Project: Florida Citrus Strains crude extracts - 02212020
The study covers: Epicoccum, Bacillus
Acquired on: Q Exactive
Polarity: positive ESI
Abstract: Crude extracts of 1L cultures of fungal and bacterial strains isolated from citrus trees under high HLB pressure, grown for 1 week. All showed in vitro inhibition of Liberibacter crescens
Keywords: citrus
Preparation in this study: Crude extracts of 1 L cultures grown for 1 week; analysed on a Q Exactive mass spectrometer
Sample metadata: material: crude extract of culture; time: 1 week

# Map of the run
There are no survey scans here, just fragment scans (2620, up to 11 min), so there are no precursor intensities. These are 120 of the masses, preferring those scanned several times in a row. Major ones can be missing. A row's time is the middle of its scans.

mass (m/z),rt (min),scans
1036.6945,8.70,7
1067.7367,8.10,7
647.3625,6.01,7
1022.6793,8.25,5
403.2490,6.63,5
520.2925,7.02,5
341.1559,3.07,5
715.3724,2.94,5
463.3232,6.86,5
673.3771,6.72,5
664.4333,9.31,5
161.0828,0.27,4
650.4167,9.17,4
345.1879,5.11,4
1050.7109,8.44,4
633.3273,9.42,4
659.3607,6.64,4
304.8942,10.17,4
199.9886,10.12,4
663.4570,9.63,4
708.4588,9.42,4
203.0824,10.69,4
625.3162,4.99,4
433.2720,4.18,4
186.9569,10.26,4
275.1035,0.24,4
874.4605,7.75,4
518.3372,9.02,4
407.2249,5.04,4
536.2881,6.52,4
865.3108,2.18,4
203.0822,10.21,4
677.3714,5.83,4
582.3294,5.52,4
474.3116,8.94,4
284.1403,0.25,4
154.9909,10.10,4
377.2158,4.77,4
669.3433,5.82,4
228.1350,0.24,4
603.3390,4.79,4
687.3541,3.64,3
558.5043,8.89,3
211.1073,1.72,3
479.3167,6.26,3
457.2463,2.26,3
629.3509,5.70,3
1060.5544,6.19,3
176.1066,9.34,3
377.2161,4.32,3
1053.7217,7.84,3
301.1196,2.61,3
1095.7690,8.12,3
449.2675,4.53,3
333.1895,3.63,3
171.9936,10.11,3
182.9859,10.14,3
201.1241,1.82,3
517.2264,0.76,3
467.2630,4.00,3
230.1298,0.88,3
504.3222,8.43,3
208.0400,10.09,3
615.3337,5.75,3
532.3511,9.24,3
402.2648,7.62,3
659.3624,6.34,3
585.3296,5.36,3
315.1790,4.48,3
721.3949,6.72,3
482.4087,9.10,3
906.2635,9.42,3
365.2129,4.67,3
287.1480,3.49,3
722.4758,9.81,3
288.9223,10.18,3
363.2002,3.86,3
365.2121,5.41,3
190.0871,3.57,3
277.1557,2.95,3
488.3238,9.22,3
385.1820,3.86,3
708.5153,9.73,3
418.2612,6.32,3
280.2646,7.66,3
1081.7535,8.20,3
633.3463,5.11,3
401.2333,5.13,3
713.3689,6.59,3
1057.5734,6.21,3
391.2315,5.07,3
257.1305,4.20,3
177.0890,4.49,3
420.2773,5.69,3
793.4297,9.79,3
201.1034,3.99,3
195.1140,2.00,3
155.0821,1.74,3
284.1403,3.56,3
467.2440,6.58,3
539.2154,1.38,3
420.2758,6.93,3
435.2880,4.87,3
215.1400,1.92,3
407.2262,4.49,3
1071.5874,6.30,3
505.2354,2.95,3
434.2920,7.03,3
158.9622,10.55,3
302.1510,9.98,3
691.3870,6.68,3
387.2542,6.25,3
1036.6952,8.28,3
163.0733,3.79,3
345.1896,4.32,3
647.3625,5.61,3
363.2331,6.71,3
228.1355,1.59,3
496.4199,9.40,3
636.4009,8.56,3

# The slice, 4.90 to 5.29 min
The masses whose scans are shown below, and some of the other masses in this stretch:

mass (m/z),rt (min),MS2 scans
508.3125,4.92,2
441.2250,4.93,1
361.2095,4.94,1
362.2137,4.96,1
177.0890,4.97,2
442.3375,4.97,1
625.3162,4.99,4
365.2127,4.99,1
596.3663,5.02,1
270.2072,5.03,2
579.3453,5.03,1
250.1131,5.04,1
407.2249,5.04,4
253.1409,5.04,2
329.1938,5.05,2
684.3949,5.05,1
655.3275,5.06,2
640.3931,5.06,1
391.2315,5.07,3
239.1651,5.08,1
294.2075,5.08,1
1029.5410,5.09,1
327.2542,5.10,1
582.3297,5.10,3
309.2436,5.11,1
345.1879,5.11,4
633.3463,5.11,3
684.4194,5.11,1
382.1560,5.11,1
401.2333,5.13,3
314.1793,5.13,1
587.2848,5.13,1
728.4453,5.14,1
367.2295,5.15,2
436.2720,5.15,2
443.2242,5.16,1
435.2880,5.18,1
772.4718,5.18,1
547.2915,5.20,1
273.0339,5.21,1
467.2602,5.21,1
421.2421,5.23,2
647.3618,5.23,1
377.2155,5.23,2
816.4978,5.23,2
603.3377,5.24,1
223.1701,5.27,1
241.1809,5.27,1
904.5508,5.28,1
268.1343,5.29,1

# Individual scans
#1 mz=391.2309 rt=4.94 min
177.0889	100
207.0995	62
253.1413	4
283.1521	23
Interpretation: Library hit: Hexa(methoxymethyl)melamine; C15H30N6O6; [M+H]+; COCN(COC)c1nc(N(COC)COC)nc(N(COC)COC)n1.
Peaks:
- 177.0889: C7H9N6+
- 253.1413: C9H21N2O6+

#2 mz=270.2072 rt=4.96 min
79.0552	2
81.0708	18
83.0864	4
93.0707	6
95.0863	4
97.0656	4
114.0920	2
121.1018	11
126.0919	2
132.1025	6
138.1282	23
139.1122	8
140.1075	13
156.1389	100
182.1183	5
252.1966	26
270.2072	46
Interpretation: The ion is C15H28NO3+.
Peaks:
- 81.0708: C6H9+
- 93.0707: C7H9+
- 97.0656: C6H9O+
- 121.1018: C9H13+
- 132.1025: C6H14NO2+
- 138.1282: C9H16N+
- 139.1122: C9H15O+
- 140.1075: C8H14NO+
- 156.1389: C9H18NO+
- 182.1183: C10H16NO2+ (C5H12O lost)
- 252.1966: C15H26NO2+ (H2O lost)
- 270.2072: C15H28NO3+ (precursor)

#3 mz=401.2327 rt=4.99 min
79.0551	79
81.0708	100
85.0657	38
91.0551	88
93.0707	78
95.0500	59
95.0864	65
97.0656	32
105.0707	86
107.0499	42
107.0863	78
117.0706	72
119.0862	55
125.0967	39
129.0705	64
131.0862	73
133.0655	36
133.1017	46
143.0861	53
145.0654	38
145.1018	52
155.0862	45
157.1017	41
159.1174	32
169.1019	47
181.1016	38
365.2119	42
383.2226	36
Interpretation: Likely formula C24H32O5 ([M+H]+, ion C24H33O5+).
Peaks:
- 79.0551: C6H7+
- 81.0708: C6H9+
- 85.0657: C5H9O+
- 91.0551: C7H7+
- 93.0707: C7H9+
- 95.0500: C6H7O+
- 95.0864: C7H11+
- 97.0656: C6H9O+
- 105.0707: C8H9+
- 107.0499: C7H7O+
- 107.0863: C8H11+
- 117.0706: C9H9+
- 119.0862: C9H11+
- 125.0967: C8H13O+
- 129.0705: C10H9+
- 131.0862: C10H11+
- 133.0655: C9H9O+
- 133.1017: C10H13+
- 143.0861: C11H11+
- 145.0654: C10H9O+
- 145.1018: C11H13+
- 155.0862: C12H11+
- 157.1017: C12H13+
- 159.1174: C12H15+
- 169.1019: C13H13+
- 181.1016: C14H13+
- 365.2119: C24H29O3+ (2 H2O lost)
- 383.2226: C24H31O4+ (H2O lost)

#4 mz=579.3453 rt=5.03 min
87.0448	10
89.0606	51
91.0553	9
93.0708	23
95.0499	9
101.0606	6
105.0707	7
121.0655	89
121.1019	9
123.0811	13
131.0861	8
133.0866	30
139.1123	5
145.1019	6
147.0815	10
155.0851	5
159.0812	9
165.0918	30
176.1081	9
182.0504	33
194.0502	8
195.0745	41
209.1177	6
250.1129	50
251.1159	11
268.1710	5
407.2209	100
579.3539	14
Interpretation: Small ions: 145.1019 C11H13+, 139.1123 C9H15O+, 133.0866 C6H13O3+, 131.0861 C10H11+, 123.0811 C8H11O+, 121.1019 C9H13+, 121.0655 C8H9O+, 105.0707 C8H9+, 101.0606 C5H9O2+, 95.0499 C6H7O+, 93.0708 C7H9+, 91.0553 C7H7+, 89.0606 C4H9O2+, 87.0448 C4H7O2+. Possible markers: 133.0866 (polyethylene glycol unit), 89.0606 (polyethylene glycol unit).

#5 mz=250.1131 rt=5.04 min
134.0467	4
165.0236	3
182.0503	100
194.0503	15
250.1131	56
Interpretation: Tentatively N-(3-methylbut-2-enyl)-2-methylsulfanyl-7H-purin-6-amine, CSc1nc(NCC=C(C)C)c2[nH]cnc2n1 (C11H15N5S, [M+H]+).
Ranked candidates for C11H15N5S [M+H]+:
- 61% N-(3-methylbut-2-enyl)-2-methylsulfanyl-7H-purin-6-amine, CSc1nc(NCC=C(C)C)c2[nH]cnc2n1
- 39% none of these
Peaks:
- 134.0467: C5H4N5+
- 182.0503: C6H8N5S+ (C5H8 lost)
- 194.0503: C7H8N5S+ (C4H8 lost)
- 250.1131: C11H16N5S+ (precursor)

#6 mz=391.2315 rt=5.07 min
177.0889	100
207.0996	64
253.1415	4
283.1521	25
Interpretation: Hexa(methoxymethyl)melamine, C15H30N6O6, [M+H]+, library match (level 2). SMILES COCN(COC)c1nc(N(COC)COC)nc(N(COC)COC)n1.
Peaks:
- 177.0889: C7H9N6+
- 207.0996: C8H11N6O+
- 253.1415: C9H21N2O6+

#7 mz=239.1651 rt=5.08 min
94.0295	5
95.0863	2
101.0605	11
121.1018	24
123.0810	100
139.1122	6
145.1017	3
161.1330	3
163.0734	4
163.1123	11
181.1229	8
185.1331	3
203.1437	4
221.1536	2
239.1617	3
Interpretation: The ion is C14H23O3+.
Peaks:
- 101.0605: C5H9O2+
- 121.1018: C9H13+
- 123.0810: C8H11O+
- 139.1122: C9H15O+
- 163.1123: C11H15O+ (C3H8O2 lost)
- 181.1229: C11H17O2+ (C3H6O lost)

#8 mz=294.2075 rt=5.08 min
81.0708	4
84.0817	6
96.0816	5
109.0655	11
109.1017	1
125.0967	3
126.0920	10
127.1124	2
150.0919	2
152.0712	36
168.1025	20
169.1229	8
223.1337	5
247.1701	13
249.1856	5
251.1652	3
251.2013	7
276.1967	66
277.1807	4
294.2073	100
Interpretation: Likely formula C17H27NO3 ([M+H]+, ion C17H28NO3+).
Peaks:
- 81.0708: C6H9+
- 84.0817: C5H10N+
- 96.0816: C6H10N+
- 109.0655: C7H9O+
- 126.0920: C7H12NO+
- 152.0712: C8H10NO2+
- 168.1025: C9H14NO2+
- 169.1229: C10H17O2+
- 223.1337: C13H19O3+ (C4H9N lost)
- 247.1701: C16H23O2+ (CH5NO lost)
- 249.1856: C16H25O2+ (CH3NO lost)
- 251.2013: C16H27O2+ (HNCO lost)
- 276.1967: C17H26NO2+ (H2O lost)
- 277.1807: C17H25O3+ (NH3 lost)
- 294.2073: C17H28NO3+ (precursor)

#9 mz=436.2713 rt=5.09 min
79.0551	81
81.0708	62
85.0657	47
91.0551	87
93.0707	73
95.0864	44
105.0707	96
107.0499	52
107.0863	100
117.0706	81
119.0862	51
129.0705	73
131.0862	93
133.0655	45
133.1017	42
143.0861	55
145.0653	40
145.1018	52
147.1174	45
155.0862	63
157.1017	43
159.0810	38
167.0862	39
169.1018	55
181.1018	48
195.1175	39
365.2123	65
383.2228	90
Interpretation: Likely formula C24H34O6 ([M+NH4]+, ion C24H38NO6+).
Ranked candidates for C24H34O6 [M+NH4]+:
- 17% Bamemacrolactin E, CC1CCCC=CC=CC(O)CC(O)C(O)C=CC=CC(O)CC=CC=CC(=O)O1
- 4% Macrolactin X, CC1CCCC(O)C=CC2OC2CC(O)CC=CC=CC(O)CC=CC=CC(=O)O1
- 79% none of these
Peaks:
- 79.0551: C6H7+
- 81.0708: C6H9+
- 85.0657: C5H9O+
- 91.0551: C7H7+
- 93.0707: C7H9+
- 95.0864: C7H11+
- 105.0707: C8H9+
- 107.0499: C7H7O+
- 107.0863: C8H11+
- 117.0706: C9H9+
- 119.0862: C9H11+
- 129.0705: C10H9+
- 131.0862: C10H11+
- 133.0655: C9H9O+
- 133.1017: C10H13+
- 143.0861: C11H11+
- 145.0653: C10H9O+
- 145.1018: C11H13+
- 147.1174: C11H15+
- 155.0862: C12H11+
- 157.1017: C12H13+
- 159.0810: C11H11O+
- 167.0862: C13H11+
- 169.1018: C13H13+
- 181.1018: C14H13+
- 195.1175: C15H15+
- 365.2123: C24H29O3+
- 383.2228: C24H31O4+ (2 H2O + NH3 lost)

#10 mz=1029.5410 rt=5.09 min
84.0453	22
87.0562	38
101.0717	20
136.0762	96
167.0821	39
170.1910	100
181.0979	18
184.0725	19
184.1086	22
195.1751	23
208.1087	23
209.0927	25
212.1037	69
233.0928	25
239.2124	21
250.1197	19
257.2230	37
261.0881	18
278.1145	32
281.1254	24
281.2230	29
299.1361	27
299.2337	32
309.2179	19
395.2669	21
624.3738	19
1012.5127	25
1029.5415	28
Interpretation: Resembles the [M+H]+ spectrum of Iturin A6 (CC(C)CCCCCCCCCCC1CC(=O)NC(CC(=N)O)C(=O)NC(Cc2ccc(O)cc2)C(=O)NC(CC(=N)O)C(=O)NC(CCC(=N)O)C(=O)N2CCCC2C(=O)NC(CC(=N)O)C(=O)NC(CO)C(=O)N1, m/z 1071.5833); the precursor differs by -C3H6. (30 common, 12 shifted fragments) Likely C47H72N12O14, observed as [M+H]+. Likely change: C3H6 fewer (shorter chain).
Peaks:
- 84.0453: C4H6NO+
- 87.0562: C3H7N2O+
- 101.0717: C4H9N2O+
- 136.0762: C8H10NO+
- 167.0821: C8H11N2O2+
- 170.1910: C11H24N+
- 181.0979: C9H13N2O2+
- 184.1086: C8H14N3O2+
- 208.1087: C10H14N3O2+
- 209.0927: C10H13N2O3+
- 212.1037: C9H14N3O3+
- 233.0928: C12H13N2O3+
- 239.2124: C14H27N2O+
- 250.1197: C12H16N3O3+
- 257.2230: C14H29N2O2+
- 261.0881: C13H13N2O4+
- 278.1145: C13H16N3O4+
- 281.2230: C16H29N2O2+
- 299.2337: C16H31N2O3+
- 309.2179: C17H29N2O3+
- 1012.5127: C47H70N11O14+ (NH3 lost)
- 1029.5415: C47H73N12O14+ (precursor)

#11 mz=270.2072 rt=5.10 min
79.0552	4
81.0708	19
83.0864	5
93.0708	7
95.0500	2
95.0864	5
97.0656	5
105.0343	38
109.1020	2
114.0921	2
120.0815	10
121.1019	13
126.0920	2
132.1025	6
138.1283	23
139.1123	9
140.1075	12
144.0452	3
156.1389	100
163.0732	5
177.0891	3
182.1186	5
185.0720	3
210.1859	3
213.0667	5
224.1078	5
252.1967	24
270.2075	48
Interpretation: Likely formula C15H27NO3 ([M+H]+, ion C15H28NO3+).
Peaks:
- 81.0708: C6H9+
- 83.0864: C6H11+
- 93.0708: C7H9+
- 95.0864: C7H11+
- 97.0656: C6H9O+
- 105.0343: C7H5O+
- 120.0815: C8H10N+
- 121.1019: C9H13+
- 132.1025: C6H14NO2+
- 138.1283: C9H16N+
- 139.1123: C9H15O+
- 140.1075: C8H14NO+
- 156.1389: C9H18NO+
- 182.1186: C10H16NO2+ (C5H12O lost)
- 252.1967: C15H26NO2+ (H2O lost)
- 270.2075: C15H28NO3+ (precursor)

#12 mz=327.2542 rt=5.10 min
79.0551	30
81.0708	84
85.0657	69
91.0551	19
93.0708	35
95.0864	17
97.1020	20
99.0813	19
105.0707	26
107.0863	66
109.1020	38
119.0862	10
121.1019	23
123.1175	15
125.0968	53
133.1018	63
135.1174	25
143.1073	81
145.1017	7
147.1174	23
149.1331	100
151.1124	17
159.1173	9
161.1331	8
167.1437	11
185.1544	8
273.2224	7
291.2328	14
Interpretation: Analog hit: FA 18:1;O2 | [M+H]+ | delta +12.0000 | +C. 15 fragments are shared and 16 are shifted. Ion C19H35O4+, neutral C19H34O4. The formula is firmer than the structure.
Peaks:
- 79.0551: C6H7+
- 81.0708: C6H9+
- 85.0657: C5H9O+
- 91.0551: C7H7+
- 93.0708: C7H9+
- 95.0864: C7H11+
- 97.1020: C7H13+
- 99.0813: C6H11O+
- 105.0707: C8H9+
- 107.0863: C8H11+
- 109.1020: C8H13+
- 119.0862: C9H11+
- 121.1019: C9H13+
- 123.1175: C9H15+
- 125.0968: C8H13O+
- 133.1018: C10H13+
- 135.1174: C10H15+
- 143.1073: C8H15O2+
- 145.1017: C11H13+
- 147.1174: C11H15+
- 149.1331: C11H17+
- 151.1124: C10H15O+
- 159.1173: C12H15+
- 161.1331: C12H17+
- 167.1437: C11H19O+
- 273.2224: C19H29O+ (3 H2O lost)
- 291.2328: C19H31O2+ (2 H2O lost)

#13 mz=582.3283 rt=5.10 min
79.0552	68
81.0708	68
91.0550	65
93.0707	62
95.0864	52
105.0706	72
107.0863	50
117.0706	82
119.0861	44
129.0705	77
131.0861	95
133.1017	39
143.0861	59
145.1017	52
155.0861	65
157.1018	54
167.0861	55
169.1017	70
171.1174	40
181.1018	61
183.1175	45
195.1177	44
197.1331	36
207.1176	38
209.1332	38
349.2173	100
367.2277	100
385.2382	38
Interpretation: Tentative composition C30H48NO10+.
Peaks:
- 79.0552: C6H7+
- 81.0708: C6H9+
- 91.0550: C7H7+
- 93.0707: C7H9+
- 95.0864: C7H11+
- 105.0706: C8H9+
- 107.0863: C8H11+
- 117.0706: C9H9+
- 119.0861: C9H11+
- 129.0705: C10H9+
- 131.0861: C10H11+
- 133.1017: C10H13+
- 143.0861: C11H11+
- 145.1017: C11H13+
- 155.0861: C12H11+
- 157.1018: C12H13+
- 167.0861: C13H11+
- 169.1017: C13H13+
- 171.1174: C13H15+
- 181.1018: C14H13+
- 183.1175: C14H15+
- 195.1177: C15H15+
- 197.1331: C15H17+
- 207.1176: C16H15+
- 209.1332: C16H17+
- 385.2382: C24H33O4+

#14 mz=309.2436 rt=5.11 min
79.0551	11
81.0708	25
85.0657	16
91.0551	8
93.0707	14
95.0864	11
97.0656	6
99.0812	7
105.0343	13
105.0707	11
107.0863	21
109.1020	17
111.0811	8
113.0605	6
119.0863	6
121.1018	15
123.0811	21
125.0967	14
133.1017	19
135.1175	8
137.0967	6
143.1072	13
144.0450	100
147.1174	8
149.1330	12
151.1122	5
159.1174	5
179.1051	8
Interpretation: Appears at about the same time as scan 12, and the two masses fit one molecule, C19H34O4, as [M+H]+ there and [M+H-H2O]+ here. The ion is then C19H33O3+.
Peaks:
- 79.0551: C6H7+
- 81.0708: C6H9+
- 85.0657: C5H9O+
- 91.0551: C7H7+
- 93.0707: C7H9+
- 95.0864: C7H11+
- 97.0656: C6H9O+
- 99.0812: C6H11O+
- 105.0343: C7H5O+
- 105.0707: C8H9+
- 107.0863: C8H11+
- 109.1020: C8H13+
- 111.0811: C7H11O+
- 113.0605: C6H9O2+
- 119.0863: C9H11+
- 121.1018: C9H13+
- 123.0811: C8H11O+
- 125.0967: C8H13O+
- 133.1017: C10H13+
- 135.1175: C10H15+
- 137.0967: C9H13O+
- 143.1072: C8H15O2+
- 147.1174: C11H15+
- 149.1330: C11H17+
- 151.1122: C10H15O+
- 159.1174: C12H15+

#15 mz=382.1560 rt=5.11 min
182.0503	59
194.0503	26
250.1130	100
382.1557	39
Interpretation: Likely CSc1nc(NCC=C(C)C)c2ncn(C3OC(CO)C(O)C3O)c2n1 (C16H23N5O4S, [M+H]+).
Ranked candidates for C16H23N5O4S [M+H]+:
- 77% CSc1nc(NCC=C(C)C)c2ncn(C3OC(CO)C(O)C3O)c2n1
- 23% none of these
Peaks:
- 182.0503: C6H8N5S+
- 194.0503: C7H8N5S+
- 250.1130: C11H16N5S+
- 382.1557: C16H24N5O4S+ (precursor)

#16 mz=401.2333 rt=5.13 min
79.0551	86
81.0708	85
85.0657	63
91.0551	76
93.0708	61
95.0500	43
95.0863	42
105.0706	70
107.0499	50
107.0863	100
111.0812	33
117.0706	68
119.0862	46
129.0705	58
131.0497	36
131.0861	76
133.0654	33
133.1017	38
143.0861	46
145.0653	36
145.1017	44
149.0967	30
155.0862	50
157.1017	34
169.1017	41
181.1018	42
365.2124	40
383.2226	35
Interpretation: Likely formula C24H32O5 ([M+H]+, ion C24H33O5+).
Peaks:
- 79.0551: C6H7+
- 81.0708: C6H9+
- 85.0657: C5H9O+
- 91.0551: C7H7+
- 93.0708: C7H9+
- 95.0500: C6H7O+
- 95.0863: C7H11+
- 105.0706: C8H9+
- 107.0499: C7H7O+
- 107.0863: C8H11+
- 111.0812: C7H11O+
- 117.0706: C9H9+
- 119.0862: C9H11+
- 129.0705: C10H9+
- 131.0497: C9H7O+
- 131.0861: C10H11+
- 133.0654: C9H9O+
- 133.1017: C10H13+
- 143.0861: C11H11+
- 145.0653: C10H9O+
- 145.1017: C11H13+
- 149.0967: C10H13O+
- 155.0862: C12H11+
- 157.1017: C12H13+
- 169.1017: C13H13+
- 181.1018: C14H13+
- 365.2124: C24H29O3+ (2 H2O lost)
- 383.2226: C24H31O4+ (H2O lost)

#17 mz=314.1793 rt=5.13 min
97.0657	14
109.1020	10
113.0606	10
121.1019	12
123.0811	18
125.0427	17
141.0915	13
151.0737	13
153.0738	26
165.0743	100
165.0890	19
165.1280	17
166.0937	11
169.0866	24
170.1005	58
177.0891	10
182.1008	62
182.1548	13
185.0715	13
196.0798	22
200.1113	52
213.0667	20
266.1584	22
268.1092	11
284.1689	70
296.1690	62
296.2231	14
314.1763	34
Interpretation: Likely formula C16H27NO3S ([M+H]+, ion C16H28NO3S+).
Peaks:
- 97.0657: C6H9O+
- 109.1020: C8H13+
- 113.0606: C6H9O2+
- 121.1019: C9H13+
- 123.0811: C8H11O+
- 125.0427: C7H9S+
- 141.0915: C8H13O2+
- 153.0738: C9H13S+
- 165.0743: C10H13S+
- 165.1280: C11H17O+
- 169.0866: C9H13O3+
- 170.1005: C9H16NS+
- 182.1008: C10H16NS+
- 182.1548: C11H20NO+
- 196.0798: C10H14NOS+
- 200.1113: C10H18NOS+
- 266.1584: C15H24NOS+ (CH4O2 lost)
- 284.1689: C15H26NO2S+ (CH2O lost)
- 296.1690: C16H26NO2S+ (H2O lost)
- 314.1763: C16H28NO3S+ (precursor)

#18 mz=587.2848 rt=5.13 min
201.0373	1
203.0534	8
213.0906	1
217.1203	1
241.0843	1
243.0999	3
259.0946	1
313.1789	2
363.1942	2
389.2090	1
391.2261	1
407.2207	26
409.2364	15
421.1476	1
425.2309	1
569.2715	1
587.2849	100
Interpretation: Tentatively Macrolactin R, CC1CCCC=CC=CC(O)CC(O)CC=CC=CC(OC2OC(CO)C(O)C(O)C2O)CC=CC=CC(=O)O1 or a related isomer (C30H44O10, [M+Na]+).
Ranked candidates for C30H44O10 [M+Na]+:
- 27% Macrolactin R, CC1CCCC=CC=CC(O)CC(O)CC=CC=CC(OC2OC(CO)C(O)C(O)C2O)CC=CC=CC(=O)O1
- 5% Bamemacrolactin C, CC1CCC(O)C=CC=CCCC(O)CC=CC=CC(OC2OC(CO)C(O)C(O)C2O)CC=CC=CC(=O)O1
- 68% none of these
Peaks:
- 203.0534: C6H12NaO6+
- 217.1203: C12H18NaO2+
- 241.0843: C13H14NaO3+
- 243.0999: C13H16NaO3+
- 313.1789: C18H26NaO3+
- 363.1942: C22H28NaO3+
- 407.2207: C24H32NaO4+
- 409.2364: C24H34NaO4+
- 421.1476: C19H26NaO9+
- 587.2849: C30H44NaO10+ (precursor)

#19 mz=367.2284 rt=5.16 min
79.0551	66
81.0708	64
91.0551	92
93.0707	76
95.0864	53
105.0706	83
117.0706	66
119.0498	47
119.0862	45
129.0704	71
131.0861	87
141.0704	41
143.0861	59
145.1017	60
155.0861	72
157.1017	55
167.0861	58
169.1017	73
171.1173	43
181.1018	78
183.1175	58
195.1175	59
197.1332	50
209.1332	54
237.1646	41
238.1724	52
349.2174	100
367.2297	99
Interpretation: The ion is C24H31O3+.
Peaks:
- 79.0551: C6H7+
- 81.0708: C6H9+
- 91.0551: C7H7+
- 93.0707: C7H9+
- 95.0864: C7H11+
- 105.0706: C8H9+
- 117.0706: C9H9+
- 119.0498: C8H7O+
- 119.0862: C9H11+
- 129.0704: C10H9+
- 131.0861: C10H11+
- 141.0704: C11H9+
- 143.0861: C11H11+
- 145.1017: C11H13+
- 155.0861: C12H11+
- 157.1017: C12H13+
- 167.0861: C13H11+
- 169.1017: C13H13+
- 171.1173: C13H15+
- 181.1018: C14H13+
- 183.1175: C14H15+
- 195.1175: C15H15+
- 197.1332: C15H17+
- 209.1332: C16H17+
- 237.1646: C18H21+
- 238.1724: C18H22+•
- 349.2174: C24H29O2+ (H2O lost)
- 367.2297: C24H31O3+ (precursor)

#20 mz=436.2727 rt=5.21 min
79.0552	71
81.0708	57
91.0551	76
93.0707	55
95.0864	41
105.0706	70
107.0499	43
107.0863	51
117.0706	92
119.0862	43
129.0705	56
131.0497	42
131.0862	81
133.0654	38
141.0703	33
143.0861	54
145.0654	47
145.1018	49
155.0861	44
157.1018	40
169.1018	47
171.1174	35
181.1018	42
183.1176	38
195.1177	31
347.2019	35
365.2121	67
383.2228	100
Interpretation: Likely formula C24H34O6 ([M+NH4]+, ion C24H38NO6+).
Ranked candidates for C24H34O6 [M+NH4]+:
- 17% Bamemacrolactin E, CC1CCCC=CC=CC(O)CC(O)C(O)C=CC=CC(O)CC=CC=CC(=O)O1
- 4% Macrolactin X, CC1CCCC(O)C=CC2OC2CC(O)CC=CC=CC(O)CC=CC=CC(=O)O1
- 79% none of these
Peaks:
- 79.0552: C6H7+
- 81.0708: C6H9+
- 91.0551: C7H7+
- 93.0707: C7H9+
- 95.0864: C7H11+
- 105.0706: C8H9+
- 107.0499: C7H7O+
- 107.0863: C8H11+
- 117.0706: C9H9+
- 119.0862: C9H11+
- 129.0705: C10H9+
- 131.0497: C9H7O+
- 131.0862: C10H11+
- 133.0654: C9H9O+
- 141.0703: C11H9+
- 143.0861: C11H11+
- 145.0654: C10H9O+
- 145.1018: C11H13+
- 155.0861: C12H11+
- 157.1018: C12H13+
- 169.1018: C13H13+
- 171.1174: C13H15+
- 181.1018: C14H13+
- 183.1176: C14H15+
- 195.1177: C15H15+
- 347.2019: C24H27O2+
- 365.2121: C24H29O3+
- 383.2228: C24H31O4+ (2 H2O + NH3 lost)

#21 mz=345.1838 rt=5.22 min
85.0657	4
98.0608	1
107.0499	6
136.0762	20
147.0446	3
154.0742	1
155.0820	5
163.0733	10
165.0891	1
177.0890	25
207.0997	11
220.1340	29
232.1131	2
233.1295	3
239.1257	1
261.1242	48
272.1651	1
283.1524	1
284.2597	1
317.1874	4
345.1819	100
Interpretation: Small ions: 155.0820 C7H11N2O2+, 136.0762 C8H10NO+, 107.0499 C7H7O+, 85.0657 C5H9O+. Possible markers: 136.0762 (tyrosine immonium).

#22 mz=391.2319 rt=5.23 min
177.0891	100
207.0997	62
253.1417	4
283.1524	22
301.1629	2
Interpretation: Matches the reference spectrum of Hexa(methoxymethyl)melamine. Formula C15H30N6O6, ion [M+H]+, structure COCN(COC)c1nc(N(COC)COC)nc(N(COC)COC)n1.
Peaks:
- 177.0891: C7H9N6+
- 207.0997: C8H11N6O+
- 253.1417: C9H21N2O6+
- 301.1629: C11H21N6O4+ (C4H10O2 lost)

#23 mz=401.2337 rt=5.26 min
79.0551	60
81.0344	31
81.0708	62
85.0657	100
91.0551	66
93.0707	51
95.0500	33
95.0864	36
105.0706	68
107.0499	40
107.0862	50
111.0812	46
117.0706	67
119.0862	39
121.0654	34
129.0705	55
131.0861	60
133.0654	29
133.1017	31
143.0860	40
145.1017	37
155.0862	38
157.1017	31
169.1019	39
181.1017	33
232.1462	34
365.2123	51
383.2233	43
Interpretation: The ion is C24H33O5+.
Peaks:
- 79.0551: C6H7+
- 81.0344: C5H5O+
- 81.0708: C6H9+
- 85.0657: C5H9O+
- 91.0551: C7H7+
- 93.0707: C7H9+
- 95.0500: C6H7O+
- 95.0864: C7H11+
- 105.0706: C8H9+
- 107.0499: C7H7O+
- 107.0862: C8H11+
- 111.0812: C7H11O+
- 117.0706: C9H9+
- 119.0862: C9H11+
- 121.0654: C8H9O+
- 129.0705: C10H9+
- 131.0861: C10H11+
- 133.0654: C9H9O+
- 133.1017: C10H13+
- 143.0860: C11H11+
- 145.1017: C11H13+
- 155.0862: C12H11+
- 157.1017: C12H13+
- 169.1019: C13H13+
- 181.1017: C14H13+
- 232.1462: C15H20O2+•
- 365.2123: C24H29O3+ (2 H2O lost)
- 383.2233: C24H31O4+ (H2O lost)

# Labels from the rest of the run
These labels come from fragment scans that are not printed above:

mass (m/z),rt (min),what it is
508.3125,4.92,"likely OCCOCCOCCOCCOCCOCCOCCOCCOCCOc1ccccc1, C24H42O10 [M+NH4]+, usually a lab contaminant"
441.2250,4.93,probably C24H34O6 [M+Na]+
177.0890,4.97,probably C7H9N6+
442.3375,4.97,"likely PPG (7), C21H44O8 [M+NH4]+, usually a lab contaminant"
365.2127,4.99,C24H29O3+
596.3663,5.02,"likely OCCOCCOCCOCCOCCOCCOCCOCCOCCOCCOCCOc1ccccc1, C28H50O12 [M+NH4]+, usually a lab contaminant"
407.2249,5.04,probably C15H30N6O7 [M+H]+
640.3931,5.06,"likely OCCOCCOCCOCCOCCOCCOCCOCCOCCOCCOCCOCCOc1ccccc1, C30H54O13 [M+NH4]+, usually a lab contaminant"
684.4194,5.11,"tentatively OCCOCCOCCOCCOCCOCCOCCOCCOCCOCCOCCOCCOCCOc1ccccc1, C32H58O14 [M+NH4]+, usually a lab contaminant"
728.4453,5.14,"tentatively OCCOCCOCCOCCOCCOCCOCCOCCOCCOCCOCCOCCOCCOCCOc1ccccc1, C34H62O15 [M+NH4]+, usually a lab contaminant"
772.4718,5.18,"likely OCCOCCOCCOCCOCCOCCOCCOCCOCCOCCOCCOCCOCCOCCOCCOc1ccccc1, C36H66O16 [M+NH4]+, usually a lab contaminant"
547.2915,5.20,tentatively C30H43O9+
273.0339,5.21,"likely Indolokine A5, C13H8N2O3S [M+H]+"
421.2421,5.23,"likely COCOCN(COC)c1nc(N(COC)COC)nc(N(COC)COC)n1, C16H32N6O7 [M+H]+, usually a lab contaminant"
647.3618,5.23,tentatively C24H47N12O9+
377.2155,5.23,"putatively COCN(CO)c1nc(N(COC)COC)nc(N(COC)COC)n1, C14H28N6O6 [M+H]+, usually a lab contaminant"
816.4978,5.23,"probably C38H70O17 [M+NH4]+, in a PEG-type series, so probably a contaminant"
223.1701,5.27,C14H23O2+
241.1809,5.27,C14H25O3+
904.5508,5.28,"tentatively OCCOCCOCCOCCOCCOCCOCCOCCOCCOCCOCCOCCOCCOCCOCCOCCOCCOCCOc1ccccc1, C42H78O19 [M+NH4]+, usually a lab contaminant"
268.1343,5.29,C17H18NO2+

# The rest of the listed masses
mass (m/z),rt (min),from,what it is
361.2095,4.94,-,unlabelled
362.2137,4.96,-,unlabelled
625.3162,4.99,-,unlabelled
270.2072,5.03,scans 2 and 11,probably C15H27NO3 [M+H]+
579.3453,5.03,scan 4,unlabelled
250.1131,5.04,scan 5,"tentatively N-(3-methylbut-2-enyl)-2-methylsulfanyl-7H-purin-6-amine, C11H15N5S [M+H]+"
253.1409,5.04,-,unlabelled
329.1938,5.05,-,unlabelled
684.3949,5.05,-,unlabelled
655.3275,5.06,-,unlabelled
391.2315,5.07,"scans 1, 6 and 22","putatively Hexa(methoxymethyl)melamine, C15H30N6O6 [M+H]+, usually a lab contaminant"
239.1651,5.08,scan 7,C14H23O3+
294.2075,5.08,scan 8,probably C17H27NO3 [M+H]+
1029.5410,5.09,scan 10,probably C47H72N12O14 [M+H]+
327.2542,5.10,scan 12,probably C19H34O4 [M+H]+
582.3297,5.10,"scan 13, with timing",probably [M+NH4]+ of the molecule that gives 587.2848 (tentatively Macrolactin R or an isomer)
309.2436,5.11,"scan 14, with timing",probably [M+H-H2O]+ of the molecule that gives 327.2542 (C19H34O4)
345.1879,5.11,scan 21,unlabelled
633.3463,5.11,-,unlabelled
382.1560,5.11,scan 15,"likely CSc1nc(NCC=C(C)C)c2ncn(C3OC(CO)C(O)C3O)c2n1, C16H23N5O4S [M+H]+"
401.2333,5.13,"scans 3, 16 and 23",probably C24H32O5 [M+H]+
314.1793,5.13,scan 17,probably C16H27NO3S [M+H]+
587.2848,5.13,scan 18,"tentatively Macrolactin R or an isomer, C30H44O10 [M+Na]+"
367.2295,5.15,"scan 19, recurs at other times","C24H31O3+ (perhaps background, or a peak's tail)"
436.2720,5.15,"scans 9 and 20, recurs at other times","probably C24H34O6 [M+NH4]+ (perhaps background, or a peak's tail)"
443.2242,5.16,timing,"probably [M+Na]+ of the molecule that gives 421.2421 (likely COCOCN(COC)c1nc(N(COC)COC)nc(N(COC)COC)n1), usually a lab contaminant"
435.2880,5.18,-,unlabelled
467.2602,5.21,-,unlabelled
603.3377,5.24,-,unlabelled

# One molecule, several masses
- At 5.10 min, 2 masses probably come from one molecule, C19H34O4: 327.2542 [M+H]+ and 309.2436 [M+H-H2O]+.
- At 5.13 min, 2 masses probably come from one molecule, tentatively Macrolactin R or an isomer (C30H44O10): 587.2848 [M+Na]+ and 582.3297 [M+NH4]+.
- At 5.23 min, 2 masses probably come from one molecule, likely COCOCN(COC)c1nc(N(COC)COC)nc(N(COC)COC)n1 (C16H32N6O7), usually a lab contaminant: 421.2421 [M+H]+ and 443.2242 [M+Na]+.